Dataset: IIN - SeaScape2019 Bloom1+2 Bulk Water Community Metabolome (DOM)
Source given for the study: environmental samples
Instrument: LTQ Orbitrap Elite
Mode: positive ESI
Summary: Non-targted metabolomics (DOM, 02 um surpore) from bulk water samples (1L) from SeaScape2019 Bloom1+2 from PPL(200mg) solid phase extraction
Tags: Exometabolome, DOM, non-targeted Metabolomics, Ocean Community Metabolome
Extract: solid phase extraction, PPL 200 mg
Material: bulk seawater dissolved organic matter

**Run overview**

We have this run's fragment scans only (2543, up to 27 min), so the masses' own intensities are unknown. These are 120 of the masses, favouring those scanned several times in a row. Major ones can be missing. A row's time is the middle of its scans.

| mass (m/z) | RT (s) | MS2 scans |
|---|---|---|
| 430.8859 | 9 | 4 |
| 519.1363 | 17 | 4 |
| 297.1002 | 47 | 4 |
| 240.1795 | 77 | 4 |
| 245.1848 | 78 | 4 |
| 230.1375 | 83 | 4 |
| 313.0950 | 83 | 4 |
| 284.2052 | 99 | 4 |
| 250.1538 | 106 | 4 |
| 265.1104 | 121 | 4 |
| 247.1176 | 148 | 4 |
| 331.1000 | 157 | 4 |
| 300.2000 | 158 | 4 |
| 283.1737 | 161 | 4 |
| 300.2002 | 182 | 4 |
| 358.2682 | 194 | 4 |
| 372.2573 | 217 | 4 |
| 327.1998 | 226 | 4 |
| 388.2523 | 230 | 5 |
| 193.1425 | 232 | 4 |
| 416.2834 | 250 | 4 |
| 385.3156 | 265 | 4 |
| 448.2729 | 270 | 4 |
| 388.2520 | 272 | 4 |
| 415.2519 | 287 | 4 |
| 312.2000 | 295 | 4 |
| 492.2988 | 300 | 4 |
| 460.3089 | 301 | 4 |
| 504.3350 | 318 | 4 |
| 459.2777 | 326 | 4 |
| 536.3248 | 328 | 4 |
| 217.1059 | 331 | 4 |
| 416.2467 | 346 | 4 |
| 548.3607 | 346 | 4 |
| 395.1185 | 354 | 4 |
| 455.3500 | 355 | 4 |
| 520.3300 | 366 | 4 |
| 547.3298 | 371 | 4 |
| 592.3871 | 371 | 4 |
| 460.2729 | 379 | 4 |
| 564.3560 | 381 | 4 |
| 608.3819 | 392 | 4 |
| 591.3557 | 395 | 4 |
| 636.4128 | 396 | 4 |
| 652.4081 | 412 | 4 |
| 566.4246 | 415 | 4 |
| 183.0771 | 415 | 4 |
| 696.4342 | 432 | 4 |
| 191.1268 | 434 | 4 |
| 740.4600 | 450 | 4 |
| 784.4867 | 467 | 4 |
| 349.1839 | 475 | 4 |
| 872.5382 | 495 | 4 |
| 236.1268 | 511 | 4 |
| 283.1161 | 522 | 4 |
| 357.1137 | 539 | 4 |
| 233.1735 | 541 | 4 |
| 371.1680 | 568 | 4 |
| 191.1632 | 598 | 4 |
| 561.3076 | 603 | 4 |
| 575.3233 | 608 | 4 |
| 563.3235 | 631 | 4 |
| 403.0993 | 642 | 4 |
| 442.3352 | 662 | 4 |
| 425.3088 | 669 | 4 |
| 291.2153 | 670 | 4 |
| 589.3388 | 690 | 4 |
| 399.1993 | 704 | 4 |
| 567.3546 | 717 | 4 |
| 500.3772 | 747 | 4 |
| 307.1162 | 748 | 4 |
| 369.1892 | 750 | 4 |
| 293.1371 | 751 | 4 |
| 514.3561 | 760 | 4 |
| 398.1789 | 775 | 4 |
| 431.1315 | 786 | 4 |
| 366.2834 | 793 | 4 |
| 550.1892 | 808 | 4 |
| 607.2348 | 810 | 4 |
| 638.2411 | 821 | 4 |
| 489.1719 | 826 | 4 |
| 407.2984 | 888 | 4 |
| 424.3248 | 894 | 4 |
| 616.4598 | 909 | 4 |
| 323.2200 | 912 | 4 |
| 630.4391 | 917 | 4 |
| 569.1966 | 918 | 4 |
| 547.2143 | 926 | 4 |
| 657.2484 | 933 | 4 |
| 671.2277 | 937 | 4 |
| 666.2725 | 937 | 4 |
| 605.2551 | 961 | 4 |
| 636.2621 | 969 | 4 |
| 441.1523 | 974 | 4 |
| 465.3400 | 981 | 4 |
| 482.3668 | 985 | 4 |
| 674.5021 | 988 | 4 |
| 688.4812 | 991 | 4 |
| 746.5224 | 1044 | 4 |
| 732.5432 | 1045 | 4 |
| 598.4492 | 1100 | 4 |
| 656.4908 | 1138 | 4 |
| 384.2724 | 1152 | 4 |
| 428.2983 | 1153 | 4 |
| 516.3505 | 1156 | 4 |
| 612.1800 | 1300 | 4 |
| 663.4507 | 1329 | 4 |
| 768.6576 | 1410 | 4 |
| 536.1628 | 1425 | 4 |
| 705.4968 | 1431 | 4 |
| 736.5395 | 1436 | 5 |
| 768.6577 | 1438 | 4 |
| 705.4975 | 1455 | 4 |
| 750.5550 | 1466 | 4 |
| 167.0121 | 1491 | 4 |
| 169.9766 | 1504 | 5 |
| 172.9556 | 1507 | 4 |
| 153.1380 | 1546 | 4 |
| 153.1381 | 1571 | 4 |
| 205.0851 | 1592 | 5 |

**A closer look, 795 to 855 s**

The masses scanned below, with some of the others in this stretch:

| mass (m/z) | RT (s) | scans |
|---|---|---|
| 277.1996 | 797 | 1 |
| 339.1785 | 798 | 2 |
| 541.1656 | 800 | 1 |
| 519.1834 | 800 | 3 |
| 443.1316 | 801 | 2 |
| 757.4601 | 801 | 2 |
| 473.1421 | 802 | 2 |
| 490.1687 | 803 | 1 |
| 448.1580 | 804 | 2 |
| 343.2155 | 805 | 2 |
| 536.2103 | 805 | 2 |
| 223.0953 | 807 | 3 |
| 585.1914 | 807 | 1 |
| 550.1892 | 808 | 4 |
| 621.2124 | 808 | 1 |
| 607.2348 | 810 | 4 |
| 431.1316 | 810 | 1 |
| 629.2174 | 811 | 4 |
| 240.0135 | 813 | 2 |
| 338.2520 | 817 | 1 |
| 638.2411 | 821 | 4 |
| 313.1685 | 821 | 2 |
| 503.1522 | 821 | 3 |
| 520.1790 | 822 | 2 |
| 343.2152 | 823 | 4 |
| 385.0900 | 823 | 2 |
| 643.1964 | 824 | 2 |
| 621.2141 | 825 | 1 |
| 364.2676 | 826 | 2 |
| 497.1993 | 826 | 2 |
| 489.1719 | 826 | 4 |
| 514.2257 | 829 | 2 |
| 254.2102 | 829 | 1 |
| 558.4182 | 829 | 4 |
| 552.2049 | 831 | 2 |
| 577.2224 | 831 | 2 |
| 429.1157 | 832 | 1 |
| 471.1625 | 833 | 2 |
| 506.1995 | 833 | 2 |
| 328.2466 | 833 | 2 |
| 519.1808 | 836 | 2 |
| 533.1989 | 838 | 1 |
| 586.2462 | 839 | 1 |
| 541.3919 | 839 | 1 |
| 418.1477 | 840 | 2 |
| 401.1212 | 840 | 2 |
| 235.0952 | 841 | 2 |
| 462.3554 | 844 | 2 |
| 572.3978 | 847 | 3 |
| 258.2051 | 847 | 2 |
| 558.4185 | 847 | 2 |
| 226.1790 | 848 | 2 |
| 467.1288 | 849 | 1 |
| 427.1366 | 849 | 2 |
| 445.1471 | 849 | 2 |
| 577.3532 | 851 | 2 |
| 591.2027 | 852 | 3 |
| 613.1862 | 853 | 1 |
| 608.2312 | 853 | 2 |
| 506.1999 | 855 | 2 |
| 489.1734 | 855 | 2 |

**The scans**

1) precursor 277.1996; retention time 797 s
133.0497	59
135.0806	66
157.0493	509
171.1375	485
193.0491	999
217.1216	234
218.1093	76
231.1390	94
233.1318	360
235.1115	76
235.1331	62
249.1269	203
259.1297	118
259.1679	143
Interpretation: C14H29O5+; most likely C14H28O5 as [M+H]+. No structure assigned.

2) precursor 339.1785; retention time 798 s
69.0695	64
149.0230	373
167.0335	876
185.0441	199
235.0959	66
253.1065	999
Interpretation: Ion formula C18H27O6+; adduct and structure open. Estimated probability 1.00.
Peak assignments:
- m/z 253.1065 C13H17O5+
- m/z 235.0959 C13H15O4+
- m/z 185.0441 C8H9O5+
- m/z 167.0335 C8H7O4+
- m/z 149.0230 C8H5O3+
- m/z 69.0695 C5H9+

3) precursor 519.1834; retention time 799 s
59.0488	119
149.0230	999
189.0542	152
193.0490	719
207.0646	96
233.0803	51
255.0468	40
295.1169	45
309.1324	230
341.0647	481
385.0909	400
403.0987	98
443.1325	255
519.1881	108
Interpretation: Tentative composition C26H31O11+. Estimated probability 0.57.
Peak assignments:
- m/z 519.1881 C26H31O11+ precursor
- m/z 443.1325 C23H23O9+
- m/z 385.0909 C20H17O8+
- m/z 341.0647 C18H13O7+
- m/z 309.1324 C16H21O6+
- m/z 295.1169 C15H19O6+
- m/z 233.0803 C13H13O4+
- m/z 207.0646 C11H11O4+
- m/z 193.0490 C10H9O4+
- m/z 189.0542 C11H9O3+
- m/z 149.0230 C8H5O3+
- m/z 59.0488 C3H7O+

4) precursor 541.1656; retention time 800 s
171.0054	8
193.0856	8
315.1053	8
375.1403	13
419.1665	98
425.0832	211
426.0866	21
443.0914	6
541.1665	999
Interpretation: C26H30NaO11+; most likely C26H30O11 as [M+Na]+. No structure assigned. This scan alone may not settle the call. Estimated probability 0.88.
Peak assignments:
- m/z 541.1665 C26H30NaO11+ precursor
- m/z 425.0832 C20H18NaO9+
- m/z 375.1403 C18H24NaO7+

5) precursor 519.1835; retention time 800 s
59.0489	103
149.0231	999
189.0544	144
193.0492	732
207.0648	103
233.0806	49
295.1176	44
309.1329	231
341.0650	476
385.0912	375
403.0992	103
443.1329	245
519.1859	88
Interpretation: Elutes with scan 4, and the two masses fit one molecule, C26H30O11, as [M+Na]+ there and [M+H]+ here. So this ion is probably C26H31O11+.
Peak assignments:
- m/z 519.1859 C26H31O11+ precursor
- m/z 443.1329 C23H23O9+
- m/z 385.0912 C20H17O8+
- m/z 341.0650 C18H13O7+
- m/z 309.1329 C16H21O6+
- m/z 295.1176 C15H19O6+
- m/z 233.0806 C13H13O4+
- m/z 207.0648 C11H11O4+
- m/z 193.0492 C10H9O4+
- m/z 189.0544 C11H9O3+
- m/z 149.0231 C8H5O3+
- m/z 59.0489 C3H7O+

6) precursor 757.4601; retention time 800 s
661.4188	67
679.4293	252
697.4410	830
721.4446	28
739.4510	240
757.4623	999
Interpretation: C42H65N2O10+; most likely C42H64N2O10 as [M+H]+. No structure assigned. Estimated probability 0.72.
Ranked candidates for C42H64N2O10 [M+H]+:
- CNCCNCC1(O)C2OC(=O)C=C2C2C(CC3(O)C2(C)CCC2C3(O)CC3CC(C(C)C4CCCC4)CCC4C(O)CCC2(C=O)C34OC(C)=O)C1O (in silico), p=0.05
- CNCCNCC1(O)C2OC(=O)C=C2C2C(CC3(OC(C)=O)C2(C)CCC2C3(O)CC3CC(C(C)C4CCCC4)CCC4C(O)CCC2(C=O)C34O)C1O (in silico), p=0.03
- CNCCNCC1(O)C2OC(=O)C=C2C2C(CC3(O)C2(C)CCC2C3(O)CC3CC(C(C)C4CCCC4)CCC4C(OC(C)=O)CCC2(C=O)C34O)C1O (in silico), p=0.03
- none of these, p=0.89
Peak assignments:
- m/z 757.4623 C42H65N2O10+ precursor
- m/z 739.4510 C42H63N2O9+
- m/z 697.4410 C40H61N2O8+
- m/z 679.4293 C40H59N2O7+
- m/z 661.4188 C40H57N2O6+

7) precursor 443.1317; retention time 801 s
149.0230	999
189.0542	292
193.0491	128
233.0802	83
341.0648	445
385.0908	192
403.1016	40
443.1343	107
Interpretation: Tentative composition C23H23O9+. Estimated probability 0.90.
Peak assignments:
- m/z 443.1343 C23H23O9+ precursor
- m/z 385.0908 C20H17O8+
- m/z 341.0648 C18H13O7+
- m/z 233.0802 C13H13O4+
- m/z 193.0491 C10H9O4+
- m/z 189.0542 C11H9O3+
- m/z 149.0230 C8H5O3+

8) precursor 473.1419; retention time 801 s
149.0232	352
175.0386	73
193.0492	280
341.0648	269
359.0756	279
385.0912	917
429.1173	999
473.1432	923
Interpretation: Ion formula C24H25O10+; adduct and structure open. Estimated probability 0.96.
Peak assignments:
- m/z 473.1432 C24H25O10+ precursor
- m/z 429.1173 C22H21O9+
- m/z 385.0912 C20H17O8+
- m/z 359.0756 C18H15O8+
- m/z 341.0648 C18H13O7+
- m/z 193.0492 C10H9O4+
- m/z 175.0386 C10H7O3+
- m/z 149.0232 C8H5O3+

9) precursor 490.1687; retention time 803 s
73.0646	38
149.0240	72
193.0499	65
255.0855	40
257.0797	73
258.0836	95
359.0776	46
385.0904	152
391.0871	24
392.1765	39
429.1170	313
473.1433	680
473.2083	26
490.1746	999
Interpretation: Candidate ion formulas, none certain: C21H28F3N3O5P+, score 0.56; C24H27F2N3O4P+, score 0.21; C22H28ClF3N3O4+, score 0.15. If C21H28F3N3O5P+: fragment formulas: 473.1433 C21H25F3N2O5P+, 429.1170 C19H21F3N2O4P+, 385.0904 C17H17F3N2O3P+, 73.0646 C4H9O+. Neutral losses: NH3 to 473.1433.

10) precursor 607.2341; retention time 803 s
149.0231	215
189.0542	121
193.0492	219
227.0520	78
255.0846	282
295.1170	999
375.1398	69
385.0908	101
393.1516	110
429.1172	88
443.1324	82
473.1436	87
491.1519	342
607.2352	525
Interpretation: Tentative composition C28H40NaO13+. This scan alone may not settle the call. Estimated probability 0.71.
Peak assignments:
- m/z 607.2352 C28H40NaO13+ precursor
- m/z 491.1519 C22H28NaO11+
- m/z 393.1516 C18H26NaO8+
- m/z 375.1398 C18H24NaO7+
- m/z 295.1170 C15H19O6+
- m/z 255.0846 C12H15O6+
- m/z 227.0520 C8H12NaO6+
- m/z 193.0492 C10H9O4+
- m/z 189.0542 C11H9O3+
- m/z 149.0231 C8H5O3+

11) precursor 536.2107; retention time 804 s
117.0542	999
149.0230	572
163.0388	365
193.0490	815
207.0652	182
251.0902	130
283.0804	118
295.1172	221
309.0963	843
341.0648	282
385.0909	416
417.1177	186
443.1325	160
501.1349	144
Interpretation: C26H34NO11+; most likely C26H30O11 as [M+NH4]+. No structure assigned. Estimated probability 0.96.
Peak assignments:
- m/z 443.1325 C23H23O9+
- m/z 417.1177 C21H21O9+
- m/z 309.0963 C15H17O7+
- m/z 295.1172 C15H19O6+
- m/z 283.0804 C13H15O7+
- m/z 251.0902 C13H15O5+
- m/z 207.0652 C11H11O4+
- m/z 193.0490 C10H9O4+
- m/z 163.0388 C9H7O3+
- m/z 149.0230 C8H5O3+
- m/z 117.0542 C5H9O3+

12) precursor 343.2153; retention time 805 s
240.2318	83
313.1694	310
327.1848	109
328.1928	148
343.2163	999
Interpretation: Ion formula C24H27N2+; adduct and structure open. Estimated probability 1.00.
Peak assignments:
- m/z 343.2163 C24H27N2+ precursor
- m/z 328.1928 C23H24N2+•
- m/z 327.1848 C23H23N2+
- m/z 313.1694 C22H21N2+

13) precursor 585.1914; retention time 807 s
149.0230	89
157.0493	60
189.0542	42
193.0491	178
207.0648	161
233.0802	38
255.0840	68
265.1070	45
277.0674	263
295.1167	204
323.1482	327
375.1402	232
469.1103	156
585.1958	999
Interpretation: Tentative composition C28H34NaO12+. Estimated probability 0.65.
Peak assignments:
- m/z 585.1958 C28H34NaO12+ precursor
- m/z 469.1103 C22H22NaO10+
- m/z 375.1402 C18H24NaO7+
- m/z 323.1482 C17H23O6+
- m/z 295.1167 C15H19O6+
- m/z 277.0674 C12H14NaO6+
- m/z 265.1070 C14H17O5+
- m/z 255.0840 C10H16NaO6+
- m/z 233.0802 C13H13O4+
- m/z 207.0648 C11H11O4+
- m/z 193.0491 C10H9O4+
- m/z 189.0542 C11H9O3+
- m/z 157.0493 C7H9O4+
- m/z 149.0230 C8H5O3+

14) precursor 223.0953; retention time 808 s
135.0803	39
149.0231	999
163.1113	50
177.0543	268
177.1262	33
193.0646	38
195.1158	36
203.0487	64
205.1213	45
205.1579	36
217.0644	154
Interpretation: [M+H]+ of C12H14O4; best candidate, uncertain: Diethyl phthalate, CCOC(=O)c1ccccc1C(=O)OCC. Estimated probability 0.63.
Ranked candidates for C12H14O4 [M+H]+:
- Diethyl phthalate, CCOC(=O)c1ccccc1C(=O)OCC, p=0.63
- none of these, p=0.37
Peak assignments:
- m/z 177.0543 C10H9O3+
- m/z 149.0231 C8H5O3+

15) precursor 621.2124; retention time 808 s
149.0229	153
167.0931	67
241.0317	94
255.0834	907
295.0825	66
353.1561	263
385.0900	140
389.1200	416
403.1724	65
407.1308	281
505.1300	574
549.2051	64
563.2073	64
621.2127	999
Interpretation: C28H38NaO14+; most likely C28H38O14 as [M+Na]+. No structure assigned. Estimated probability 0.92.
Peak assignments:
- m/z 621.2127 C28H38NaO14+ precursor
- m/z 563.2073 C26H36NaO12+
- m/z 505.1300 C22H26NaO12+
- m/z 407.1308 C18H24NaO9+
- m/z 403.1724 C20H28NaO7+
- m/z 389.1200 C18H22NaO8+
- m/z 353.1561 C16H26NaO7+
- m/z 255.0834 C10H16NaO6+
- m/z 241.0317 C8H10NaO7+
- m/z 149.0229 C8H5O3+

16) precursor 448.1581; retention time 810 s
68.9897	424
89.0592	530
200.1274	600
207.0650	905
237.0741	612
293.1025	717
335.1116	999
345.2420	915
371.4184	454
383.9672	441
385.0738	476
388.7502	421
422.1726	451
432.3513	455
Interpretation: Tentative composition C22H26NO9+.

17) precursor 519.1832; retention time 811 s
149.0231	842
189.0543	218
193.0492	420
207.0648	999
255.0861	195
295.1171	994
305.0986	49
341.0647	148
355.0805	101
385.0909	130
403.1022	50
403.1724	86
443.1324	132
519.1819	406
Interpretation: Elutes with scan 4, and the two masses fit one molecule, C26H30O11, as [M+Na]+ there and [M+H]+ here. That would make the ion C26H31O11+.
Peak assignments:
- m/z 519.1819 C26H31O11+ precursor
- m/z 443.1324 C23H23O9+
- m/z 403.1022 C20H19O9+
- m/z 385.0909 C20H17O8+
- m/z 355.0805 C19H15O7+
- m/z 341.0647 C18H13O7+
- m/z 295.1171 C15H19O6+
- m/z 255.0861 C12H15O6+
- m/z 207.0648 C11H11O4+
- m/z 193.0492 C10H9O4+
- m/z 189.0543 C11H9O3+
- m/z 149.0231 C8H5O3+

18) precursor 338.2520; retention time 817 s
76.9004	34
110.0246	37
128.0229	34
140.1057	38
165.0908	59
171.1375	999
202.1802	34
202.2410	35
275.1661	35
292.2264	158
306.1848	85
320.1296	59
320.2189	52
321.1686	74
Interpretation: C16H36NO6+; most likely C16H32O6 as [M+NH4]+. No structure assigned. Estimated probability 0.95.
Ranked candidates for C16H32O6 [M+NH4]+:
- 2-[2-[2-(2-hydroxyethoxy)ethoxy]ethoxy]ethyl octanoate, CCCCCCCC(=O)OCCOCCOCCOCCO, p=0.14
- none of these, p=0.86
Peak assignments:
- m/z 171.1375 C10H19O2+
- m/z 165.0908 C10H13O2+

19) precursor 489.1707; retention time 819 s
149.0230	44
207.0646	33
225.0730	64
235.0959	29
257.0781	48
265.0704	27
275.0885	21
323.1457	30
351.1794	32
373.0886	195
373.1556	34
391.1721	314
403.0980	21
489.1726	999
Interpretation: C23H30NaO10+; most likely C23H30O10 as [M+Na]+. No structure assigned. Estimated probability 0.90.
Peak assignments:
- m/z 489.1726 C23H30NaO10+ precursor
- m/z 403.0980 C18H20NaO9+
- m/z 391.1721 C19H28NaO7+
- m/z 373.0886 C17H18NaO8+
- m/z 351.1794 C19H27O6+
- m/z 323.1457 C15H24NaO6+
- m/z 275.0885 C13H16NaO5+
- m/z 265.0704 C13H13O6+
- m/z 257.0781 C13H14NaO4+
- m/z 235.0959 C13H15O4+
- m/z 225.0730 C9H14NaO5+
- m/z 207.0646 C11H11O4+
- m/z 149.0230 C8H5O3+

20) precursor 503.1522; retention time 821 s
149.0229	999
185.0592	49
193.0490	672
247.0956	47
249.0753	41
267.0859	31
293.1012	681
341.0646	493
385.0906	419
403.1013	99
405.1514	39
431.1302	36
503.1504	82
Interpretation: Ion formula C25H27O11+; adduct and structure open. Estimated probability 0.98.
Peak assignments:
- m/z 503.1504 C25H27O11+ precursor
- m/z 403.1013 C20H19O9+
- m/z 385.0906 C20H17O8+
- m/z 341.0646 C18H13O7+
- m/z 293.1012 C15H17O6+
- m/z 249.0753 C13H13O5+
- m/z 247.0956 C14H15O4+
- m/z 193.0490 C10H9O4+
- m/z 185.0592 C12H9O2+
- m/z 149.0229 C8H5O3+

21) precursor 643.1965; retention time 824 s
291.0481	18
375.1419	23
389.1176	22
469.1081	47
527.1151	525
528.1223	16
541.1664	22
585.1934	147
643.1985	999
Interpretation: C30H36NaO14+; most likely C30H36O14 as [M+Na]+. No structure assigned. Estimated probability 0.91.
Peak assignments:
- m/z 643.1985 C30H36NaO14+ precursor
- m/z 541.1664 C26H30NaO11+
- m/z 527.1151 C24H24NaO12+
- m/z 469.1081 C22H22NaO10+
- m/z 375.1419 C20H23O7+

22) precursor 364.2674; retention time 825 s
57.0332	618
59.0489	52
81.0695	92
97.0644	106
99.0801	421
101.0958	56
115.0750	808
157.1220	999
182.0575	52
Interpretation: C18H38NO6+; most likely C18H34O6 as [M+NH4]+. No structure assigned. Estimated probability 0.99.
Peak assignments:
- m/z 157.1220 C9H17O2+
- m/z 115.0750 C6H11O2+
- m/z 101.0958 C6H13O+
- m/z 99.0801 C6H11O+
- m/z 97.0644 C6H9O+
- m/z 81.0695 C6H9+
- m/z 59.0489 C3H7O+
- m/z 57.0332 C3H5O+

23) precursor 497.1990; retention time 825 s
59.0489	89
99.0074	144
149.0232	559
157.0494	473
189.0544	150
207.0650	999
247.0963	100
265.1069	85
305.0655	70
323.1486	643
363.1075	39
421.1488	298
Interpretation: Ion formula C24H33O11+; adduct and structure open. Estimated probability 0.93.
Peak assignments:
- m/z 421.1488 C21H25O9+
- m/z 323.1486 C17H23O6+
- m/z 305.0655 C15H13O7+
- m/z 265.1069 C14H17O5+
- m/z 247.0963 C14H15O4+
- m/z 207.0650 C11H11O4+
- m/z 189.0544 C11H9O3+
- m/z 157.0494 C7H9O4+
- m/z 149.0232 C8H5O3+
- m/z 99.0074 C4H3O3+
- m/z 59.0489 C3H7O+

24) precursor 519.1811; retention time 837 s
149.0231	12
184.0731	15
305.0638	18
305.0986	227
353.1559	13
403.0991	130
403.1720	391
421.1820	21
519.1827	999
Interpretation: C24H32NaO11+; most likely C24H32O11 as [M+Na]+. No structure assigned. Estimated probability 0.97. Class: Carboxylic acids and derivatives.
Peak assignments:
- m/z 519.1827 C24H32NaO11+ precursor
- m/z 421.1820 C20H30NaO8+
- m/z 403.1720 C20H28NaO7+
- m/z 403.0991 C18H20NaO9+
- m/z 305.0986 C14H18NaO6+
- m/z 305.0638 C15H13O7+

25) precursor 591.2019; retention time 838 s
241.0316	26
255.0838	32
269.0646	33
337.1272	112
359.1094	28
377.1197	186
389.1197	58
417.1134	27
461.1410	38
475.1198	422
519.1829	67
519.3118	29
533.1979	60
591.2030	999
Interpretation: C27H36NaO13+; most likely C27H36O13 as [M+Na]+. No structure assigned. Estimated probability 0.95.
Peak assignments:
- m/z 591.2030 C27H36NaO13+ precursor
- m/z 533.1979 C25H34NaO11+
- m/z 519.1829 C24H32NaO11+
- m/z 475.1198 C21H24NaO11+
- m/z 461.1410 C21H26NaO10+
- m/z 417.1134 C19H22NaO9+
- m/z 389.1197 C18H22NaO8+
- m/z 377.1197 C17H22NaO8+
- m/z 359.1094 C17H20NaO7+
- m/z 337.1272 C17H21O7+
- m/z 269.0646 C12H13O7+
- m/z 255.0838 C10H16NaO6+
- m/z 241.0316 C8H10NaO7+

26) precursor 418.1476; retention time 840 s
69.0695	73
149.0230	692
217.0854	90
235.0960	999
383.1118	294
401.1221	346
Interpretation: C21H24NO8+; most likely C21H20O8 as [M+NH4]+. No structure assigned. Estimated probability 1.00.
Ranked candidates for C21H20O8 [M+NH4]+:
- CC(C)(COC(=O)c1ccc(C(=O)O)cc1)COC(=O)c1ccc(C(=O)O)cc1, p=0.17
- CC(C)(COC(=O)c1ccccc1C(=O)O)COC(=O)c1ccccc1C(=O)O, p=0.07
- CC(C)(COC(=O)c1cccc(C(=O)O)c1)COC(=O)c1cccc(C(=O)O)c1, p=0.07
- 4-[5-(4-carboxybenzoyl)oxypentoxycarbonyl]benzoic acid, O=C(O)c1ccc(C(=O)OCCCCCOC(=O)c2ccc(C(=O)O)cc2)cc1, p=0.04
- none of these, p=0.65
Peak assignments:
- m/z 401.1221 C21H21O8+
- m/z 383.1118 C21H19O7+
- m/z 235.0960 C13H15O4+
- m/z 217.0854 C13H13O3+
- m/z 149.0230 C8H5O3+
- m/z 69.0695 C5H9+

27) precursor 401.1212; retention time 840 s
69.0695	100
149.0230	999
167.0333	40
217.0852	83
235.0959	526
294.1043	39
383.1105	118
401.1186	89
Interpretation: Elutes with scan 26, and together they fit one molecule, C21H20O8, as [M+NH4]+ there and [M+H]+ here. The ion is then C21H21O8+.
Peak assignments:
- m/z 401.1186 C21H21O8+ precursor
- m/z 383.1105 C21H19O7+
- m/z 235.0959 C13H15O4+
- m/z 217.0852 C13H13O3+
- m/z 167.0333 C8H7O4+
- m/z 149.0230 C8H5O3+
- m/z 69.0695 C5H9+

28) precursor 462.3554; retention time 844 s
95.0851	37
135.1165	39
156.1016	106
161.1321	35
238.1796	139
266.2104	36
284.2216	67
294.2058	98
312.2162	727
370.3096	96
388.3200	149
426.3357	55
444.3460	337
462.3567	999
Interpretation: Ion formula C28H48NO4+; adduct and structure open. Estimated probability 0.99.
Peak assignments:
- m/z 462.3567 C28H48NO4+ precursor
- m/z 444.3460 C28H46NO3+
- m/z 426.3357 C28H44NO2+
- m/z 388.3200 C25H42NO2+
- m/z 370.3096 C25H40NO+
- m/z 312.2162 C17H30NO4+
- m/z 294.2058 C17H28NO3+
- m/z 284.2216 C16H30NO3+
- m/z 266.2104 C16H28NO2+
- m/z 238.1796 C14H24NO2+
- m/z 161.1321 C12H17+
- m/z 156.1016 C8H14NO2+
- m/z 135.1165 C10H15+
- m/z 95.0851 C7H11+

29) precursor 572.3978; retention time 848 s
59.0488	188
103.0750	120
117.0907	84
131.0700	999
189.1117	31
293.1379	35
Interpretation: C27H58NO11+; most likely C27H54O11 as [M+NH4]+. No structure assigned. Estimated probability 0.98.
Ranked candidates for C27H54O11 [M+NH4]+:
- CC(O)COC(C)COC(C)COC(C)COC(C)COC(C)COC(C)COC(C)COC(C)C(=O)O (in silico), p=0.10
- CC(O)COC(C)COC(C)COC(C)C(=O)OC(C)COC(C)COC(C)COC(C)COC(C)CO, p=0.08
- CC(O)COC(C)COC(C)COC(C)COC(C)COC(C)COC(C)COC(C)COCCC(=O)O, p=0.07
- none of these, p=0.75
Peak assignments:
- m/z 131.0700 C6H11O3+
- m/z 117.0907 C6H13O2+
- m/z 103.0750 C5H11O2+
- m/z 59.0488 C3H7O+

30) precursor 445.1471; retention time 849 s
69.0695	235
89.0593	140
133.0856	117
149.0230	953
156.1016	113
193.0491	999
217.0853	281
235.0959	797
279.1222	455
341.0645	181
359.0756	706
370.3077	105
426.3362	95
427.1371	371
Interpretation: C23H25O9+; most likely C23H24O9 as [M+H]+. No structure assigned. Estimated probability 0.85.
Peak assignments:
- m/z 427.1371 C23H23O8+
- m/z 359.0756 C18H15O8+
- m/z 341.0645 C18H13O7+
- m/z 279.1222 C15H19O5+
- m/z 235.0959 C13H15O4+
- m/z 217.0853 C13H13O3+
- m/z 193.0491 C10H9O4+
- m/z 149.0230 C8H5O3+
- m/z 133.0856 C6H13O3+
- m/z 89.0593 C4H9O2+
- m/z 69.0695 C5H9+

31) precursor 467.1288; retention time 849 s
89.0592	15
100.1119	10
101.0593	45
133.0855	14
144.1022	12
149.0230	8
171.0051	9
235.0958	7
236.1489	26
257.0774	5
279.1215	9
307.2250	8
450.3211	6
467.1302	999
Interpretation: Comes out with scan 30, and together they fit one molecule, C23H24O9, as [M+H]+ there and [M+Na]+ here. The ion is then C23H24NaO9+.
Peak assignments:
- m/z 467.1302 C23H24NaO9+ precursor
- m/z 279.1215 C15H19O5+
- m/z 257.0774 C13H14NaO4+
- m/z 235.0958 C13H15O4+
- m/z 149.0230 C8H5O3+
- m/z 133.0855 C6H13O3+
- m/z 101.0593 C5H9O2+
- m/z 89.0592 C4H9O2+

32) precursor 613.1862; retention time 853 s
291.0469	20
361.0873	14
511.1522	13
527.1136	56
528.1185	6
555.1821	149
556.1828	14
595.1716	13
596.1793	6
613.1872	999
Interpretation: This mass peaks at the same time as that of scan 25, and together they fit one molecule, C27H36O13, as [M+Na]+ there and [M+2Na-H]+ here. Without that clue: C29H34NaO13+; most likely C29H34O13 as [M+Na]+. No structure assigned. Estimated probability 0.94.
Peak assignments:
- m/z 613.1872 C29H34NaO13+ precursor
- m/z 555.1821 C27H32NaO11+
- m/z 527.1136 C24H24NaO12+
- m/z 361.0873 C16H18NaO8+
- m/z 291.0469 C12H12NaO7+

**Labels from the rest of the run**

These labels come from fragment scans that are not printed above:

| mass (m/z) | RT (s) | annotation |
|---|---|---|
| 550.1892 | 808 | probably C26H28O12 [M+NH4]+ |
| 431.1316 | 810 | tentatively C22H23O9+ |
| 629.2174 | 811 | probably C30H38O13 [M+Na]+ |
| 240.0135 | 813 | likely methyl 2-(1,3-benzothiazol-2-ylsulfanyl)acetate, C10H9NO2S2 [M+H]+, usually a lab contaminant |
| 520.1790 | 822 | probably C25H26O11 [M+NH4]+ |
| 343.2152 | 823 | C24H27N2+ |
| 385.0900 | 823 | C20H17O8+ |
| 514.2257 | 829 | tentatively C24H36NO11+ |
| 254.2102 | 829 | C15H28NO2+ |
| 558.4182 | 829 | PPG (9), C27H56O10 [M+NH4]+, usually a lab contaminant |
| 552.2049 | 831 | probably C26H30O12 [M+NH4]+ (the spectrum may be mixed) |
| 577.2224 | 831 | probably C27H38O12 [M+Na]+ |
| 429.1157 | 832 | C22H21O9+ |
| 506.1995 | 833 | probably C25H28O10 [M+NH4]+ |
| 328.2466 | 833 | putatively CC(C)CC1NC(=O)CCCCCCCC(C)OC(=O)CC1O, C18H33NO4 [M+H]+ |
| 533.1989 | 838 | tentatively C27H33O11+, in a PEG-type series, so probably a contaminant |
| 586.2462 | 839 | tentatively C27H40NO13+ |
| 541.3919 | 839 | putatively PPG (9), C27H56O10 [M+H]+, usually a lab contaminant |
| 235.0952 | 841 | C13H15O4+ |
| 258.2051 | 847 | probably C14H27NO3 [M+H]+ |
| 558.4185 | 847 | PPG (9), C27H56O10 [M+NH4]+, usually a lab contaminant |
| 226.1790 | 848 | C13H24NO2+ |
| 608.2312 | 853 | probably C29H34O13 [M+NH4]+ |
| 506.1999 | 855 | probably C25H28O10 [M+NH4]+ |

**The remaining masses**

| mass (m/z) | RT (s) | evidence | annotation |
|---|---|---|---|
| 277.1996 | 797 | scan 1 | probably C14H28O5 [M+H]+ |
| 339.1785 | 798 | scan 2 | C18H27O6+ |
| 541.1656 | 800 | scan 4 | probably C26H30O11 [M+Na]+ |
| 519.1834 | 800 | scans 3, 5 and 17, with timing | probably [M+H]+ of the molecule that gives 536.2103 (C26H30O11) |
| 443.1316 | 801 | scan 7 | tentatively C23H23O9+ |
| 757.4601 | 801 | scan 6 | probably C42H64N2O10 [M+H]+ |
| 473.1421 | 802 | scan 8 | C24H25O10+ |
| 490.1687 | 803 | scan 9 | unlabelled |
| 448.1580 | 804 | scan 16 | tentatively C22H26NO9+ |
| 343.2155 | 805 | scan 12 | C24H27N2+ |
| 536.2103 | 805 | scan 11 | probably C26H30O11 [M+NH4]+ |
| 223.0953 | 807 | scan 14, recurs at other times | tentatively Diethyl phthalate, C12H14O4 [M+H]+, usually a lab contaminant (perhaps background, or a peak's tail) |
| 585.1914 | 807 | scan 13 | tentatively C28H34NaO12+ |
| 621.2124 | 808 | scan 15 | probably C28H38O14 [M+Na]+ |
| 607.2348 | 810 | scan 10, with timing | tentatively C28H40NaO13+, though it may just be [M+H]+ of the molecule that gives 629.2174 (C30H38O13) |
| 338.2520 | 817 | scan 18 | probably C16H32O6 [M+NH4]+ |
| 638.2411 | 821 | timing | probably [M+NH4]+ of the molecule that gives 643.1964 (C30H36O14) |
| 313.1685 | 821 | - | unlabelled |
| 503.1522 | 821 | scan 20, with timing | probably [M+H]+ of the molecule that gives 520.1790 (C25H26O11) |
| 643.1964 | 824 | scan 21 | probably C30H36O14 [M+Na]+ |
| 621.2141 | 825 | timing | probably [M+H]+ of the molecule that gives 643.1964 (C30H36O14) |
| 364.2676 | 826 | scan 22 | probably C18H34O6 [M+NH4]+ |
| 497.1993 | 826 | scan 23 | C24H33O11+ |
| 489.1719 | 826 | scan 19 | probably C23H30O10 [M+Na]+, in a PEG-type series, so probably a contaminant |
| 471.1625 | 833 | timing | probably [M+H-H2O]+ of the molecule that gives 506.1995 (C25H28O10) |
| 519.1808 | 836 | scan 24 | probably C24H32O11 [M+Na]+ |
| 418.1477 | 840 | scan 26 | probably C21H20O8 [M+NH4]+ |
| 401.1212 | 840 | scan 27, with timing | probably [M+H]+ of the molecule that gives 418.1477 (C21H20O8) |
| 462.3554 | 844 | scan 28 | C28H48NO4+ |
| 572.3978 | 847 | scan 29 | probably C27H54O11 [M+NH4]+ |
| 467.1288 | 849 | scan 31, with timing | probably [M+Na]+ of the molecule that gives 445.1471 (C23H24O9), in a PEG-type series, so probably a contaminant |
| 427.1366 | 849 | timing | probably [M+H-H2O]+ of the molecule that gives 445.1471 (C23H24O9), in a PEG-type series, so probably a contaminant |
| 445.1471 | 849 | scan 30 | probably C23H24O9 [M+H]+, in a PEG-type series, so probably a contaminant |
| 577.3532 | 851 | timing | probably [M+Na]+ of the molecule that gives 572.3978 (C27H54O11) |
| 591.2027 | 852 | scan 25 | probably C27H36O13 [M+Na]+ |
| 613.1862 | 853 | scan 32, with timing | probably C29H34O13 [M+Na]+, though it may just be [M+2Na-H]+ of the molecule that gives 591.2027 (C27H36O13) |
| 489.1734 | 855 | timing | probably [M+H]+ of the molecule that gives 506.1999 (C25H28O10) |

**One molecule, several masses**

- At 805 s, 2 masses probably come from one molecule, C26H30O11: 536.2103 [M+NH4]+ and 519.1834 [M+H]+.
- At 822 s, 2 masses probably come from one molecule, C25H26O11: 520.1790 [M+NH4]+ and 503.1522 [M+H]+.
- At 824 s, 3 masses probably come from one molecule, C30H36O14: 643.1964 [M+Na]+, 621.2141 [M+H]+ and 638.2411 [M+NH4]+.
- At 833 s, 2 masses probably come from one molecule, C25H28O10: 506.1995 [M+NH4]+ and 471.1625 [M+H-H2O]+.
- At 840 s, 2 masses probably come from one molecule, C21H20O8: 418.1477 [M+NH4]+ and 401.1212 [M+H]+.
- At 847 s, 2 masses probably come from one molecule, C27H54O11: 572.3978 [M+NH4]+ and 577.3532 [M+Na]+.
- At 849 s, 3 masses probably come from one molecule, C23H24O9, in a PEG-type series, so probably a contaminant: 445.1471 [M+H]+, 467.1288 [M+Na]+ and 427.1366 [M+H-H2O]+.
- At 855 s, 2 masses probably come from one molecule, C25H28O10: 506.1999 [M+NH4]+ and 489.1734 [M+H]+.